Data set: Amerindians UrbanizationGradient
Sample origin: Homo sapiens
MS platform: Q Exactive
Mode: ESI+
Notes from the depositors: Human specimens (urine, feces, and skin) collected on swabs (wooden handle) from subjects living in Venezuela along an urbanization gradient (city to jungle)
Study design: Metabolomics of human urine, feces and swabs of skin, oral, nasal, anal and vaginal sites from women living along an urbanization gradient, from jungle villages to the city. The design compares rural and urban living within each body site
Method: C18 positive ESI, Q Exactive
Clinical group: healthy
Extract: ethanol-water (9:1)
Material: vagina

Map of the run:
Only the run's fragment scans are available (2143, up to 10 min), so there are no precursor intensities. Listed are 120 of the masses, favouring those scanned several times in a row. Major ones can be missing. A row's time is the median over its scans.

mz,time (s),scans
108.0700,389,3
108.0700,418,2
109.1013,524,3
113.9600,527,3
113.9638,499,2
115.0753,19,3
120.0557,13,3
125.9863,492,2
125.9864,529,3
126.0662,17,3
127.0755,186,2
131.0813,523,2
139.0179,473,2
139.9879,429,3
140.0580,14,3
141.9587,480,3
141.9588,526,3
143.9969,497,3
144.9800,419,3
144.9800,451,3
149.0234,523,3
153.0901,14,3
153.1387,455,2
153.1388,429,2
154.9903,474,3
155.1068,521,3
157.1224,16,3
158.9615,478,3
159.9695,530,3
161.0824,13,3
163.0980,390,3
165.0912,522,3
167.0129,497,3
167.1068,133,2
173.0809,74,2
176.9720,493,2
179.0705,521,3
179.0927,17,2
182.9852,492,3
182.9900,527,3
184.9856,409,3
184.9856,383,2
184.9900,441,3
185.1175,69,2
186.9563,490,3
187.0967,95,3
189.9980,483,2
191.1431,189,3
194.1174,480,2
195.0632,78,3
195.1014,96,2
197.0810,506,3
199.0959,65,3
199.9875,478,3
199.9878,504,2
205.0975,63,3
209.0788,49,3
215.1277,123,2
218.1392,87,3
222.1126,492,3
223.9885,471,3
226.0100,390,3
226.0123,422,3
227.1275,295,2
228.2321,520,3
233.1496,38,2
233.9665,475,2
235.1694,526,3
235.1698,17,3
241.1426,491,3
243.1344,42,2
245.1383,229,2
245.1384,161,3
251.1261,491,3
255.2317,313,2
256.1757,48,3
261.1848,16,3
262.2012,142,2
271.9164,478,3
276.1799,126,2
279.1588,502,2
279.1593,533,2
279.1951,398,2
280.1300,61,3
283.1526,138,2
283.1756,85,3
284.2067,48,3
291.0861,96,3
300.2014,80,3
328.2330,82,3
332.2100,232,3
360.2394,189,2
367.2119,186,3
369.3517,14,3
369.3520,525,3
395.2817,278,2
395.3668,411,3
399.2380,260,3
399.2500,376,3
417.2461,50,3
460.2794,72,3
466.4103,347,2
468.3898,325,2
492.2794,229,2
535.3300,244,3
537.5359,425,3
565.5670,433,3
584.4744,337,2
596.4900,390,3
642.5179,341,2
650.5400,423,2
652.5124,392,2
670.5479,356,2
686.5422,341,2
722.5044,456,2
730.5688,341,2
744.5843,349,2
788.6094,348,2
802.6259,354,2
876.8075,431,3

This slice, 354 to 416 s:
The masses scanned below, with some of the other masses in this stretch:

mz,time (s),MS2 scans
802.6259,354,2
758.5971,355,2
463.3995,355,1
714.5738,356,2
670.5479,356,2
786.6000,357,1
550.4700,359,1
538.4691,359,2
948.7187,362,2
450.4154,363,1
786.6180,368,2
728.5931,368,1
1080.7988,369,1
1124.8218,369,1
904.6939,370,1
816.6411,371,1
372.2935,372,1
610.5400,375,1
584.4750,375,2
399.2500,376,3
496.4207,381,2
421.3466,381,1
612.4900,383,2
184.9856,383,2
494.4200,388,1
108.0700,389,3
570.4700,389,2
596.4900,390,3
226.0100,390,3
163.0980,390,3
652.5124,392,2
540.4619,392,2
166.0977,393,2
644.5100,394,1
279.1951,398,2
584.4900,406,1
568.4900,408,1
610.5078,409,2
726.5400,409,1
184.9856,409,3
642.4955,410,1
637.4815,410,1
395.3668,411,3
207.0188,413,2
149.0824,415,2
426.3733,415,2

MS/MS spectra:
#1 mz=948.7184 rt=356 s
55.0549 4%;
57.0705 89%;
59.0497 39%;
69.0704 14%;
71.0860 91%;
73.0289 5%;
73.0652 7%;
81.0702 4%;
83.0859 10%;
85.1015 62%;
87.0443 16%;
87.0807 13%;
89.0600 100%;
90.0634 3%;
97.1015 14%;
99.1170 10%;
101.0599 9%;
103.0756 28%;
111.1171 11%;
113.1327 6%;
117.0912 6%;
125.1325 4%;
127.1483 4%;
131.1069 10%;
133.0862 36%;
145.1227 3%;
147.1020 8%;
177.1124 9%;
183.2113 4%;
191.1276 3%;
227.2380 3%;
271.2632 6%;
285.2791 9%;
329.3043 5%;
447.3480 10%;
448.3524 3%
Tentative composition C48H102NO16+.
Peak assignments:
- 57.0705 C4H9+
- 59.0497 C3H7O+
- 69.0704 C5H9+
- 71.0860 C5H11+
- 73.0289 C3H5O2+
- 73.0652 C4H9O+
- 81.0702 C6H9+
- 83.0859 C6H11+
- 85.1015 C6H13+
- 87.0443 C4H7O2+
- 87.0807 C5H11O+
- 89.0600 C4H9O2+
- 97.1015 C7H13+
- 99.1170 C7H15+
- 101.0599 C5H9O2+
- 103.0756 C5H11O2+
- 111.1171 C8H15+
- 113.1327 C8H17+
- 117.0912 C6H13O2+
- 127.1483 C9H19+
- 131.1069 C7H15O2+
- 133.0862 C6H13O3+
- 147.1020 C7H15O3+
- 177.1124 C8H17O4+
- 183.2113 C13H27+
- 271.2632 C17H35O2+
- 285.2791 C18H37O2+
- 329.3043 C20H41O3+
- 447.3480 C28H47O4+

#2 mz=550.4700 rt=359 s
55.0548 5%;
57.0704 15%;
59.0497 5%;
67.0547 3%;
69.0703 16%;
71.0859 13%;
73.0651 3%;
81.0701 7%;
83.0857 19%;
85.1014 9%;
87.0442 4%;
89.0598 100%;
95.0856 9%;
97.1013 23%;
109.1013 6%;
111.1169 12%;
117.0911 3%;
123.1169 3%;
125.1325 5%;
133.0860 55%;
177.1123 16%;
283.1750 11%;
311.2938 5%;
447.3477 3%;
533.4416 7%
[M+NH4]+ of C30H60O7; a weak lead is CCCCCCCCC=CCCCCCCCCOCCOCCOCCOCCOCCOCCO or something close to it.
Peak assignments:
- 55.0548 C4H7+
- 57.0704 C4H9+
- 59.0497 C3H7O+
- 69.0703 C5H9+
- 71.0859 C5H11+
- 81.0701 C6H9+
- 83.0857 C6H11+
- 85.1014 C6H13+
- 95.0856 C7H11+
- 97.1013 C7H13+
- 109.1013 C8H13+
- 111.1169 C8H15+
- 125.1325 C9H17+
- 283.1750 C12H27O7+
- 533.4416 C30H61O7+ (NH3 lost)

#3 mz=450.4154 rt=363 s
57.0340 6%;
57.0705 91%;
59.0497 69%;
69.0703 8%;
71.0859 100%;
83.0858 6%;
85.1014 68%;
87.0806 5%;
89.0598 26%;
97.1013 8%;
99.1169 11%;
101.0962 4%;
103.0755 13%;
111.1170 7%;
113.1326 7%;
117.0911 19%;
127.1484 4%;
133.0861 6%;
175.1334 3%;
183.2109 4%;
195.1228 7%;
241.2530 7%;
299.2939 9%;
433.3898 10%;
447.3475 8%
C25H56NO5+; most likely C25H52O5 as [M+NH4]+. No structure assigned.
Peak assignments:
- 57.0340 C3H5O+
- 57.0705 C4H9+
- 59.0497 C3H7O+
- 69.0703 C5H9+
- 71.0859 C5H11+
- 83.0858 C6H11+
- 85.1014 C6H13+
- 87.0806 C5H11O+
- 97.1013 C7H13+
- 99.1169 C7H15+
- 101.0962 C6H13O+
- 103.0755 C5H11O2+
- 111.1170 C8H15+
- 113.1326 C8H17+
- 117.0911 C6H13O2+
- 127.1484 C9H19+
- 195.1228 C8H19O5+
- 241.2530 C16H33O+
- 433.3898 C25H53O5+ (NH3 lost)
Chance of each structure for C25H52O5 [M+NH4]+:
- CCCCCCCCCCCCCOCC(C)OCC(C)OCC(C)OCC(C)O (in silico): 0.19
- none of these: 0.81

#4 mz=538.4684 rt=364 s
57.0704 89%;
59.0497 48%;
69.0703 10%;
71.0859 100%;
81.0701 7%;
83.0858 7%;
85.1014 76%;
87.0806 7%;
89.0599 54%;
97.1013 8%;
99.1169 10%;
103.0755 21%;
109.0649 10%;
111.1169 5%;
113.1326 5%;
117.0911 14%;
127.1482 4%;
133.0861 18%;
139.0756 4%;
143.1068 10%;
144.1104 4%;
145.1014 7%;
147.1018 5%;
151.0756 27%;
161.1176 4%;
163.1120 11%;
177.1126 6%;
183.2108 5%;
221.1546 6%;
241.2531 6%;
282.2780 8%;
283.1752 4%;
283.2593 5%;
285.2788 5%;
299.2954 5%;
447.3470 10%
C29H64NO7+; most likely C29H60O7 as [M+NH4]+. No structure assigned.
Peak assignments:
- 57.0704 C4H9+
- 59.0497 C3H7O+
- 69.0703 C5H9+
- 71.0859 C5H11+
- 81.0701 C6H9+
- 83.0858 C6H11+
- 85.1014 C6H13+
- 87.0806 C5H11O+
- 97.1013 C7H13+
- 99.1169 C7H15+
- 103.0755 C5H11O2+
- 109.0649 C7H9O+
- 111.1169 C8H15+
- 113.1326 C8H17+
- 117.0911 C6H13O2+
- 127.1482 C9H19+
- 139.0756 C8H11O2+
- 143.1068 C8H15O2+
- 145.1014 C11H13+
- 147.1018 C7H15O3+
- 151.0756 C9H11O2+
- 163.1120 C11H15O+
- 183.2108 C13H27+
- 221.1546 C14H21O2+
- 241.2531 C16H33O+
- 282.2780 C18H36NO+
- 283.1752 C12H27O7+
- 285.2788 C18H37O2+
Chance of each structure for C29H60O7 [M+NH4]+:
- CCCCCCCCCCCCCOCC(C)OCC(C)OCC(C)OCC(C)OCCOCCO: 0.25
- CCCCCCCCCCCCCCOCC(C)OCC(C)OCC(C)OCCOCCOCCO: 0.04
- CCCCCCCCCCCCCCCOCC(C)OCC(C)OCCOCCOCCOCCO: 0.03
- none of these: 0.68

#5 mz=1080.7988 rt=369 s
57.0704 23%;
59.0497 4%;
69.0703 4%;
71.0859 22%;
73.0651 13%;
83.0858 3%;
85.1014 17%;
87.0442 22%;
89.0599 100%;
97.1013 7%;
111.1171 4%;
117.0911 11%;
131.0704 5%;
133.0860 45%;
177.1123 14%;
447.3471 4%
C54H114NO19+; most likely C54H110O19 as [M+NH4]+. No structure assigned.
Peak assignments:
- 57.0704 C4H9+
- 69.0703 C5H9+
- 71.0859 C5H11+
- 73.0651 C4H9O+
- 85.1014 C6H13+
- 87.0442 C4H7O2+
- 89.0599 C4H9O2+
- 97.1013 C7H13+
- 117.0911 C6H13O2+
- 131.0704 C6H11O3+
- 133.0860 C6H13O3+
- 177.1123 C8H17O4+
- 447.3471 C28H47O4+
Chance of each structure for C54H110O19 [M+NH4]+:
- CCCCCCCCCCCCCCCCCCOCCOCCOCCOCCOCCOCCOCCOCCOCCOCCOCCOCCOCCOCCOCCOCCOCCOCCO: 0.44
- none of these: 0.56

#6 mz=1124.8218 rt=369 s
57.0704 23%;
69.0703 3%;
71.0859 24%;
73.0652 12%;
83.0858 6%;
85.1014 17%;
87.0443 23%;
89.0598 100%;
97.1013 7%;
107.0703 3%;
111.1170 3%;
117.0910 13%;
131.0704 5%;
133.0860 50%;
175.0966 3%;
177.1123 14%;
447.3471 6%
[M+NH4]+ of C56H114O20; a weak lead is CCCCCCCCCCCCCCCCCCOCCOCCOCCOCCOCCOCCOCCOCCOCCOCCOCCOCCOCCOCCOCCOCCOCCOCCOCCO or something close to it.
Peak assignments:
- 57.0704 C4H9+
- 71.0859 C5H11+
- 73.0652 C4H9O+
- 83.0858 C6H11+
- 85.1014 C6H13+
- 87.0443 C4H7O2+
- 89.0598 C4H9O2+
- 97.1013 C7H13+
- 117.0910 C6H13O2+
- 131.0704 C6H11O3+
- 133.0860 C6H13O3+
- 177.1123 C8H17O4+
- 447.3471 C28H47O4+
Chance of each structure for C56H114O20 [M+NH4]+:
- CCCCCCCCCCCCCCCCCCOCCOCCOCCOCCOCCOCCOCCOCCOCCOCCOCCOCCOCCOCCOCCOCCOCCOCCOCCO: 0.41
- none of these: 0.59

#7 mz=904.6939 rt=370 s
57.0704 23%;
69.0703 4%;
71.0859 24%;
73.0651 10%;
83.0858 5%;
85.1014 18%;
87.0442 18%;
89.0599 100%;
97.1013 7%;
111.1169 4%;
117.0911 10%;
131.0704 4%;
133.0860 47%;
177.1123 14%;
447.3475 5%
C46H98NO15+; most likely C46H94O15 as [M+NH4]+. No structure assigned.
Peak assignments:
- 57.0704 C4H9+
- 69.0703 C5H9+
- 71.0859 C5H11+
- 73.0651 C4H9O+
- 83.0858 C6H11+
- 85.1014 C6H13+
- 87.0442 C4H7O2+
- 89.0599 C4H9O2+
- 97.1013 C7H13+
- 117.0911 C6H13O2+
- 133.0860 C6H13O3+
- 177.1123 C8H17O4+
- 447.3475 C28H47O4+
Chance of each structure for C46H94O15 [M+NH4]+:
- CCCCCCCCCCCCCCCCCCOCCOCCOCCOCCOCCOCCOCCOCCOCCOCCOCCOCCOCCOCCO: 0.49
- none of these: 0.51

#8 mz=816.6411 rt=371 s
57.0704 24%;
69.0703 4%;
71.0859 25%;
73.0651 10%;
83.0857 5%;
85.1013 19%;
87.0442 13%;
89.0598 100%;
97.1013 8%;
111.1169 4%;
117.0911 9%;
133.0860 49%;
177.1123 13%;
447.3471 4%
C42H90NO13+; most likely C42H86O13 as [M+NH4]+. No structure assigned. Class: Organooxygen compounds.
Peak assignments:
- 57.0704 C4H9+
- 71.0859 C5H11+
- 73.0651 C4H9O+
- 83.0857 C6H11+
- 85.1013 C6H13+
- 87.0442 C4H7O2+
- 89.0598 C4H9O2+
- 97.1013 C7H13+
- 111.1169 C8H15+
- 117.0911 C6H13O2+
- 133.0860 C6H13O3+
- 177.1123 C8H17O4+
- 447.3471 C28H47O4+
Chance of each structure for C42H86O13 [M+NH4]+:
- CCCCCCCCCCCCCCCCCCOCCOCCOCCOCCOCCOCCOCCOCCOCCOCCOCCOCCO: 0.49
- none of these: 0.51

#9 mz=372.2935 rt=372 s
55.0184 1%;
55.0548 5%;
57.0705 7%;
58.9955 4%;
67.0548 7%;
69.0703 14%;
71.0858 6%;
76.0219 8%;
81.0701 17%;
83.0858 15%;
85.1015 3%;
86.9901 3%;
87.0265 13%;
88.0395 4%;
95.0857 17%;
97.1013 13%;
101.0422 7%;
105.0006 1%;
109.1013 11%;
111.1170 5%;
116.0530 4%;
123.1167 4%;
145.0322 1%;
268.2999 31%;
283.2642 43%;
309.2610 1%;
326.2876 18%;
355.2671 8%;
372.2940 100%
C21H42NO2S+; most likely C21H41NO2S as [M+H]+. No structure assigned.
Peak assignments:
- 55.0548 C4H7+
- 57.0705 C4H9+
- 58.9955 C2H3S+
- 67.0548 C5H7+
- 69.0703 C5H9+
- 71.0858 C5H11+
- 76.0219 C2H6NS+
- 81.0701 C6H9+
- 83.0858 C6H11+
- 85.1015 C6H13+
- 86.9901 C3H3OS+
- 87.0265 C4H7S+
- 88.0395 C3H6NO2+
- 95.0857 C7H11+
- 97.1013 C7H13+
- 101.0422 C5H9S+
- 109.1013 C8H13+
- 111.1170 C8H15+
- 116.0530 C5H10NS+
- 123.1167 C9H15+
- 268.2999 C18H38N+
- 283.2642 C18H35O2+ (C3H7NS lost)
- 326.2876 C20H40NS+ (CH2O2 lost)
- 355.2671 C21H39O2S+ (NH3 lost)
- 372.2940 C21H42NO2S+ (precursor)
Chance of each structure for C21H41NO2S [M+H]+:
- 2-(octadec-9-enylamino)-3-sulfanylpropanoic acid, CCCCCCCCC=CCCCCCCCCNC(CS)C(=O)O: 0.26
- CCCCCCCCCCCCCCCCCC1NC(C(=O)O)CS1 (in silico): 0.07
- none of these: 0.67

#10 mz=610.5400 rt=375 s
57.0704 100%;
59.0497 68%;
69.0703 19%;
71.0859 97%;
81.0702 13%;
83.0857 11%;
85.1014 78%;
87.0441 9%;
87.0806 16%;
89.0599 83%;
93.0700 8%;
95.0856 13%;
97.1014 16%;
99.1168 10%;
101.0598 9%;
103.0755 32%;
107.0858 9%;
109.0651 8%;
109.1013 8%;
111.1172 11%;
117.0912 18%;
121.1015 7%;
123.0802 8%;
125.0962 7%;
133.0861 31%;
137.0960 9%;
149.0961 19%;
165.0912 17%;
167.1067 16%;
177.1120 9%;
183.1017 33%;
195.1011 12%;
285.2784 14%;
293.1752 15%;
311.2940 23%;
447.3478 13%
By mass alone: 111.1172 C8H15+, 109.1013 C8H13+, 109.0651 C7H9O+, 107.0858 C8H11+, 99.1168 C7H15+, 97.1014 C7H13+, 95.0856 C7H11+, 93.0700 C7H9+, 89.0599 C4H9O2+, 87.0441 C4H7O2+, 85.1014 C6H13+, 83.0857 C6H11+, 81.0702 C6H9+, 71.0859 C5H11+, 69.0703 C5H9+, 59.0497 C3H7O+, 57.0704 C4H9+. Commonly read as 89.0599 (polyethylene glycol unit), though other structures fit. No confident formula. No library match.

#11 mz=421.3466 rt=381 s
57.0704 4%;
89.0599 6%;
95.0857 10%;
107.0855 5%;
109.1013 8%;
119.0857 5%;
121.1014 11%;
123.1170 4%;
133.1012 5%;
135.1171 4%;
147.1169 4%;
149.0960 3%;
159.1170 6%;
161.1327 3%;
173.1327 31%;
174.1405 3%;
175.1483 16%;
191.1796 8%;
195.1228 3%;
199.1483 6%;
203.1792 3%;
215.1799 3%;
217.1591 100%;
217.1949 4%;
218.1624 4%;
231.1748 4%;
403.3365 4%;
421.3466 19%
Composition C30H45O+; not identified further.
Peak assignments:
- 57.0704 C4H9+
- 95.0857 C7H11+
- 107.0855 C8H11+
- 109.1013 C8H13+
- 119.0857 C9H11+
- 133.1012 C10H13+
- 159.1170 C12H15+
- 173.1327 C13H17+
- 175.1483 C13H19+
- 191.1796 C14H23+
- 199.1483 C15H19+
- 217.1591 C15H21O+
- 217.1949 C16H25+
- 421.3466 C30H45O+ (precursor)

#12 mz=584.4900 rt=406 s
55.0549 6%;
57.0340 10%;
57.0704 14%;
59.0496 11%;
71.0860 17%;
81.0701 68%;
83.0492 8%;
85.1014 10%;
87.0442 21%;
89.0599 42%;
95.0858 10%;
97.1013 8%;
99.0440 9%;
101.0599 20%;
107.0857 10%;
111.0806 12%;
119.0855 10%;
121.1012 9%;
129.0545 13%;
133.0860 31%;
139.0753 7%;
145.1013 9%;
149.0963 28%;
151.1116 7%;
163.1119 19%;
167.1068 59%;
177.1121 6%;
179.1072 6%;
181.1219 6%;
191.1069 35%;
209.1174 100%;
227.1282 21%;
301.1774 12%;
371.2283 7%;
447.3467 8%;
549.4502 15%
Tentative composition C34H66NO6+. This spectrum alone may not be enough to confirm it.
Peak assignments:
- 55.0549 C4H7+
- 57.0340 C3H5O+
- 57.0704 C4H9+
- 59.0496 C3H7O+
- 71.0860 C5H11+
- 81.0701 C6H9+
- 83.0492 C5H7O+
- 85.1014 C6H13+
- 87.0442 C4H7O2+
- 95.0858 C7H11+
- 97.1013 C7H13+
- 99.0440 C5H7O2+
- 101.0599 C5H9O2+
- 107.0857 C8H11+
- 111.0806 C7H11O+
- 119.0855 C9H11+
- 129.0545 C6H9O3+
- 139.0753 C8H11O2+
- 145.1013 C11H13+
- 149.0963 C10H13O+
- 151.1116 C10H15O+
- 163.1119 C11H15O+
- 167.1068 C10H15O2+
- 179.1072 C11H15O2+
- 181.1219 C11H17O2+
- 191.1069 C12H15O2+
- 209.1174 C12H17O3+
- 227.1282 C12H19O4+
- 549.4502 C34H61O5+ (H2O + NH3 lost)

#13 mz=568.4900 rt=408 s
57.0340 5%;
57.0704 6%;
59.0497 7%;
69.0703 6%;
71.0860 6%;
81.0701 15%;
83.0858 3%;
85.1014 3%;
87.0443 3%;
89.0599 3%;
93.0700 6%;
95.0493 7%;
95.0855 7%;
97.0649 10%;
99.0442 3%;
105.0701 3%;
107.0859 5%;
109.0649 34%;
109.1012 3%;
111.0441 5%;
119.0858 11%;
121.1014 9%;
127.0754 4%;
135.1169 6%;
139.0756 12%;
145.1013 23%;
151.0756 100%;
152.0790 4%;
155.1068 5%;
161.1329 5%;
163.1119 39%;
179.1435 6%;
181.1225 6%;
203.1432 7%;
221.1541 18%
By mass alone: 161.1329 C12H17+, 145.1013 C11H13+, 135.1169 C10H15+, 119.0858 C9H11+, 95.0855 C7H11+, 93.0700 C7H9+, 81.0701 C6H9+, 71.0860 C5H11+, 69.0703 C5H9+, 59.0497 C3H7O+, 57.0704 C4H9+, 57.0340 C3H5O+. No confident formula. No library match.

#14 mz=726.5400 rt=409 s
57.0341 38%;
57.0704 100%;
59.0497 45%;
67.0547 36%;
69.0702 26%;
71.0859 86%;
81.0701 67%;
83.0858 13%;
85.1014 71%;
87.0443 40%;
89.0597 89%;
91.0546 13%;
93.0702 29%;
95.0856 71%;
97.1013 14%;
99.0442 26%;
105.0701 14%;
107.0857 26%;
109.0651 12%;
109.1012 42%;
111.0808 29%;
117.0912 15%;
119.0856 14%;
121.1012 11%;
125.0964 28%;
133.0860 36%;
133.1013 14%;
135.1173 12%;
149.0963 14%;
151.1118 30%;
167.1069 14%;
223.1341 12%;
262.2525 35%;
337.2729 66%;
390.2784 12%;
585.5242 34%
Tentative composition C41H77NO7P+.
Peak assignments:
- 57.0341 C3H5O+
- 57.0704 C4H9+
- 59.0497 C3H7O+
- 67.0547 C5H7+
- 69.0702 C5H9+
- 71.0859 C5H11+
- 81.0701 C6H9+
- 83.0858 C6H11+
- 85.1014 C6H13+
- 87.0443 C4H7O2+
- 91.0546 C7H7+
- 93.0702 C7H9+
- 95.0856 C7H11+
- 97.1013 C7H13+
- 99.0442 C5H7O2+
- 105.0701 C8H9+
- 107.0857 C8H11+
- 109.0651 C7H9O+
- 109.1012 C8H13+
- 111.0808 C7H11O+
- 117.0912 C6H13O2+
- 119.0856 C9H11+
- 133.1013 C10H13+
- 135.1173 C10H15+
- 149.0963 C10H13O+
- 151.1118 C10H15O+
- 167.1069 C10H15O2+
- 223.1341 C13H19O3+
- 262.2525 C18H32N+
- 337.2729 C21H37O3+
- 585.5242 C39H69O3+

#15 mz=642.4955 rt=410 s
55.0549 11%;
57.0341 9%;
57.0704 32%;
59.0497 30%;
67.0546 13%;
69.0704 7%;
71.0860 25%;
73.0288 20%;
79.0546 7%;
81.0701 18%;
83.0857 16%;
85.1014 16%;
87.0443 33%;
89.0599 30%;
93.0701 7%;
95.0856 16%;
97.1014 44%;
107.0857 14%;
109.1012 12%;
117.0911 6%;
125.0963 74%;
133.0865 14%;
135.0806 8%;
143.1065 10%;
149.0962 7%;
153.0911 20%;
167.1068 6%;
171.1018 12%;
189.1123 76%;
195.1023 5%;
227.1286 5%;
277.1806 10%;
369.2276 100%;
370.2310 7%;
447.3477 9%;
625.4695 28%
Tentative composition C36H68NO8+. Another ion of the same compound would help confirm this.
Peak assignments:
- 55.0549 C4H7+
- 57.0341 C3H5O+
- 57.0704 C4H9+
- 59.0497 C3H7O+
- 67.0546 C5H7+
- 69.0704 C5H9+
- 71.0860 C5H11+
- 73.0288 C3H5O2+
- 79.0546 C6H7+
- 81.0701 C6H9+
- 83.0857 C6H11+
- 85.1014 C6H13+
- 87.0443 C4H7O2+
- 93.0701 C7H9+
- 95.0856 C7H11+
- 97.1014 C7H13+
- 107.0857 C8H11+
- 109.1012 C8H13+
- 117.0911 C6H13O2+
- 135.0806 C9H11O+
- 143.1065 C8H15O2+
- 149.0962 C10H13O+
- 153.0911 C9H13O2+
- 167.1068 C10H15O2+
- 171.1018 C9H15O3+
- 189.1123 C9H17O4+
- 195.1023 C11H15O3+
- 227.1286 C12H19O4+
- 277.1806 C17H25O3+
- 369.2276 C20H33O6+
- 625.4695 C36H65O8+ (NH3 lost)

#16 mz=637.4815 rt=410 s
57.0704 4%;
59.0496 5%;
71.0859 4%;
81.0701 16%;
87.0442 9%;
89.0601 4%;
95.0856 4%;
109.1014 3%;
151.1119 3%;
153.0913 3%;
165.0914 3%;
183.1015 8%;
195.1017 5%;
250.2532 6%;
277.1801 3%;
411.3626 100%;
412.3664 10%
By mass alone: 87.0442 C4H7O2+, 81.0701 C6H9+, 59.0496 C3H7O+. Formula candidates: C36H65N2O7+ 0.13. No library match.

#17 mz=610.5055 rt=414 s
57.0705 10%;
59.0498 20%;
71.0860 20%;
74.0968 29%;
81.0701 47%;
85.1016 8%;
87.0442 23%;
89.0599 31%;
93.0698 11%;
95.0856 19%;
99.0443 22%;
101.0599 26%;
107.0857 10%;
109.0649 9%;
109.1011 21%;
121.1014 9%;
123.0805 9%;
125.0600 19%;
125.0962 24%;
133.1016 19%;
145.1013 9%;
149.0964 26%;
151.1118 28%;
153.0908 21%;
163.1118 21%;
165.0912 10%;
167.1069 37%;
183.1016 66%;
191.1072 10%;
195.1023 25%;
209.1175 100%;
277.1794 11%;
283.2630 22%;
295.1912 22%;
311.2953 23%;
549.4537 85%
Formula candidates: C36H68NO6+ 0.73. Under C36H68NO6+: assigned product ions: 549.4537 C34H61O5+, 311.2953 C20H39O2+, 295.1912 C17H27O4+, 283.2630 C18H35O2+, 277.1794 C17H25O3+, 209.1175 C12H17O3+, 195.1023 C11H15O3+, 191.1072 C12H15O2+, 183.1016 C10H15O3+, 167.1069 C10H15O2+, 165.0912 C10H13O2+, 163.1118 C11H15O+, 153.0908 C9H13O2+, 151.1118 C10H15O+, 149.0964 C10H13O+, 145.1013 C11H13+, 133.1016 C10H13+, 125.0600 C7H9O2+, 109.1011 C8H13+, 109.0649 C7H9O+, 107.0857 C8H11+, 101.0599 C5H9O2+, 99.0443 C5H7O2+, 95.0856 C7H11+, 93.0698 C7H9+, 87.0442 C4H7O2+, 85.1016 C6H13+, 81.0701 C6H9+, 71.0860 C5H11+, 59.0498 C3H7O+, 57.0705 C4H9+. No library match.

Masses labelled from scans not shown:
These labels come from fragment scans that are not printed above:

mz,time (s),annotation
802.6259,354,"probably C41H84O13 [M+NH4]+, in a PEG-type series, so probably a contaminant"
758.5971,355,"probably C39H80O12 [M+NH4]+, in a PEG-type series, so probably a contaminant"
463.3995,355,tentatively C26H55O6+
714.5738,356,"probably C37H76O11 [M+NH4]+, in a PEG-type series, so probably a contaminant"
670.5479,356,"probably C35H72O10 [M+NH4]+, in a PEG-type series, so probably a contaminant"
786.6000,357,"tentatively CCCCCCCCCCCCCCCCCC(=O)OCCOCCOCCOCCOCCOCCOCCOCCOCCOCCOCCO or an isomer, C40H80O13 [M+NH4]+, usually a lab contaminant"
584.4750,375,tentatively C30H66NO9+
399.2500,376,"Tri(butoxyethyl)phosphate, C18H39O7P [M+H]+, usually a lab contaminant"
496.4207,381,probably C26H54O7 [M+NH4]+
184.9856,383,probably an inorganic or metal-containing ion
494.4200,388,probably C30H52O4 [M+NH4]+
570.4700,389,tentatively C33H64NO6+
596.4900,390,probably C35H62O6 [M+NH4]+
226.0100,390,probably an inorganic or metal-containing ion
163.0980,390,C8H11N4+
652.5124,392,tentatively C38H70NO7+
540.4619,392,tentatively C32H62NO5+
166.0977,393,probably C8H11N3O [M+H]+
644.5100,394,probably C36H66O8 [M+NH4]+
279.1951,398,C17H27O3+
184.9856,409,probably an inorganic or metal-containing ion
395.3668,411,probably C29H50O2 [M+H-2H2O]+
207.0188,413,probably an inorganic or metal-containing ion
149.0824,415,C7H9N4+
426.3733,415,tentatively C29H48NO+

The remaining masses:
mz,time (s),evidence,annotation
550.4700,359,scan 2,"tentatively CCCCCCCCC=CCCCCCCCCOCCOCCOCCOCCOCCOCCO or an isomer, C30H60O7 [M+NH4]+, usually a lab contaminant"
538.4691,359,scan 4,"probably C29H60O7 [M+NH4]+, in a PEG-type series, so probably a contaminant"
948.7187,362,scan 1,"tentatively C48H102NO16+, in a PEG-type series, so probably a contaminant"
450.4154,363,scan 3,"probably C25H52O5 [M+NH4]+, in a PEG-type series, so probably a contaminant"
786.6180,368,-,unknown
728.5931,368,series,"likely an ethoxylated polymer, one of a series with steps of C2H4O"
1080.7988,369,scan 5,"probably C54H110O19 [M+NH4]+, in a PEG-type series, so probably a contaminant"
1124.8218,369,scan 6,"tentatively CCCCCCCCCCCCCCCCCCOCCOCCOCCOCCOCCOCCOCCOCCOCCOCCOCCOCCOCCOCCOCCOCCOCCOCCOCCO or an isomer, C56H114O20 [M+NH4]+, usually a lab contaminant"
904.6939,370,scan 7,"probably C46H94O15 [M+NH4]+, in a PEG-type series, so probably a contaminant"
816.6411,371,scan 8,"probably C42H86O13 [M+NH4]+, in a PEG-type series, so probably a contaminant"
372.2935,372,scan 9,probably C21H41NO2S [M+H]+
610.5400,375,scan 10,unknown
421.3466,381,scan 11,C30H45O+
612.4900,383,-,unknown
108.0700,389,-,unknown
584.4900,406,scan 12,tentatively C34H66NO6+
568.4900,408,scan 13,unknown
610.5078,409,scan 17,unknown
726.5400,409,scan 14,tentatively C41H77NO7P+
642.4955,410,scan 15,tentatively C36H68NO8+
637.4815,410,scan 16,unknown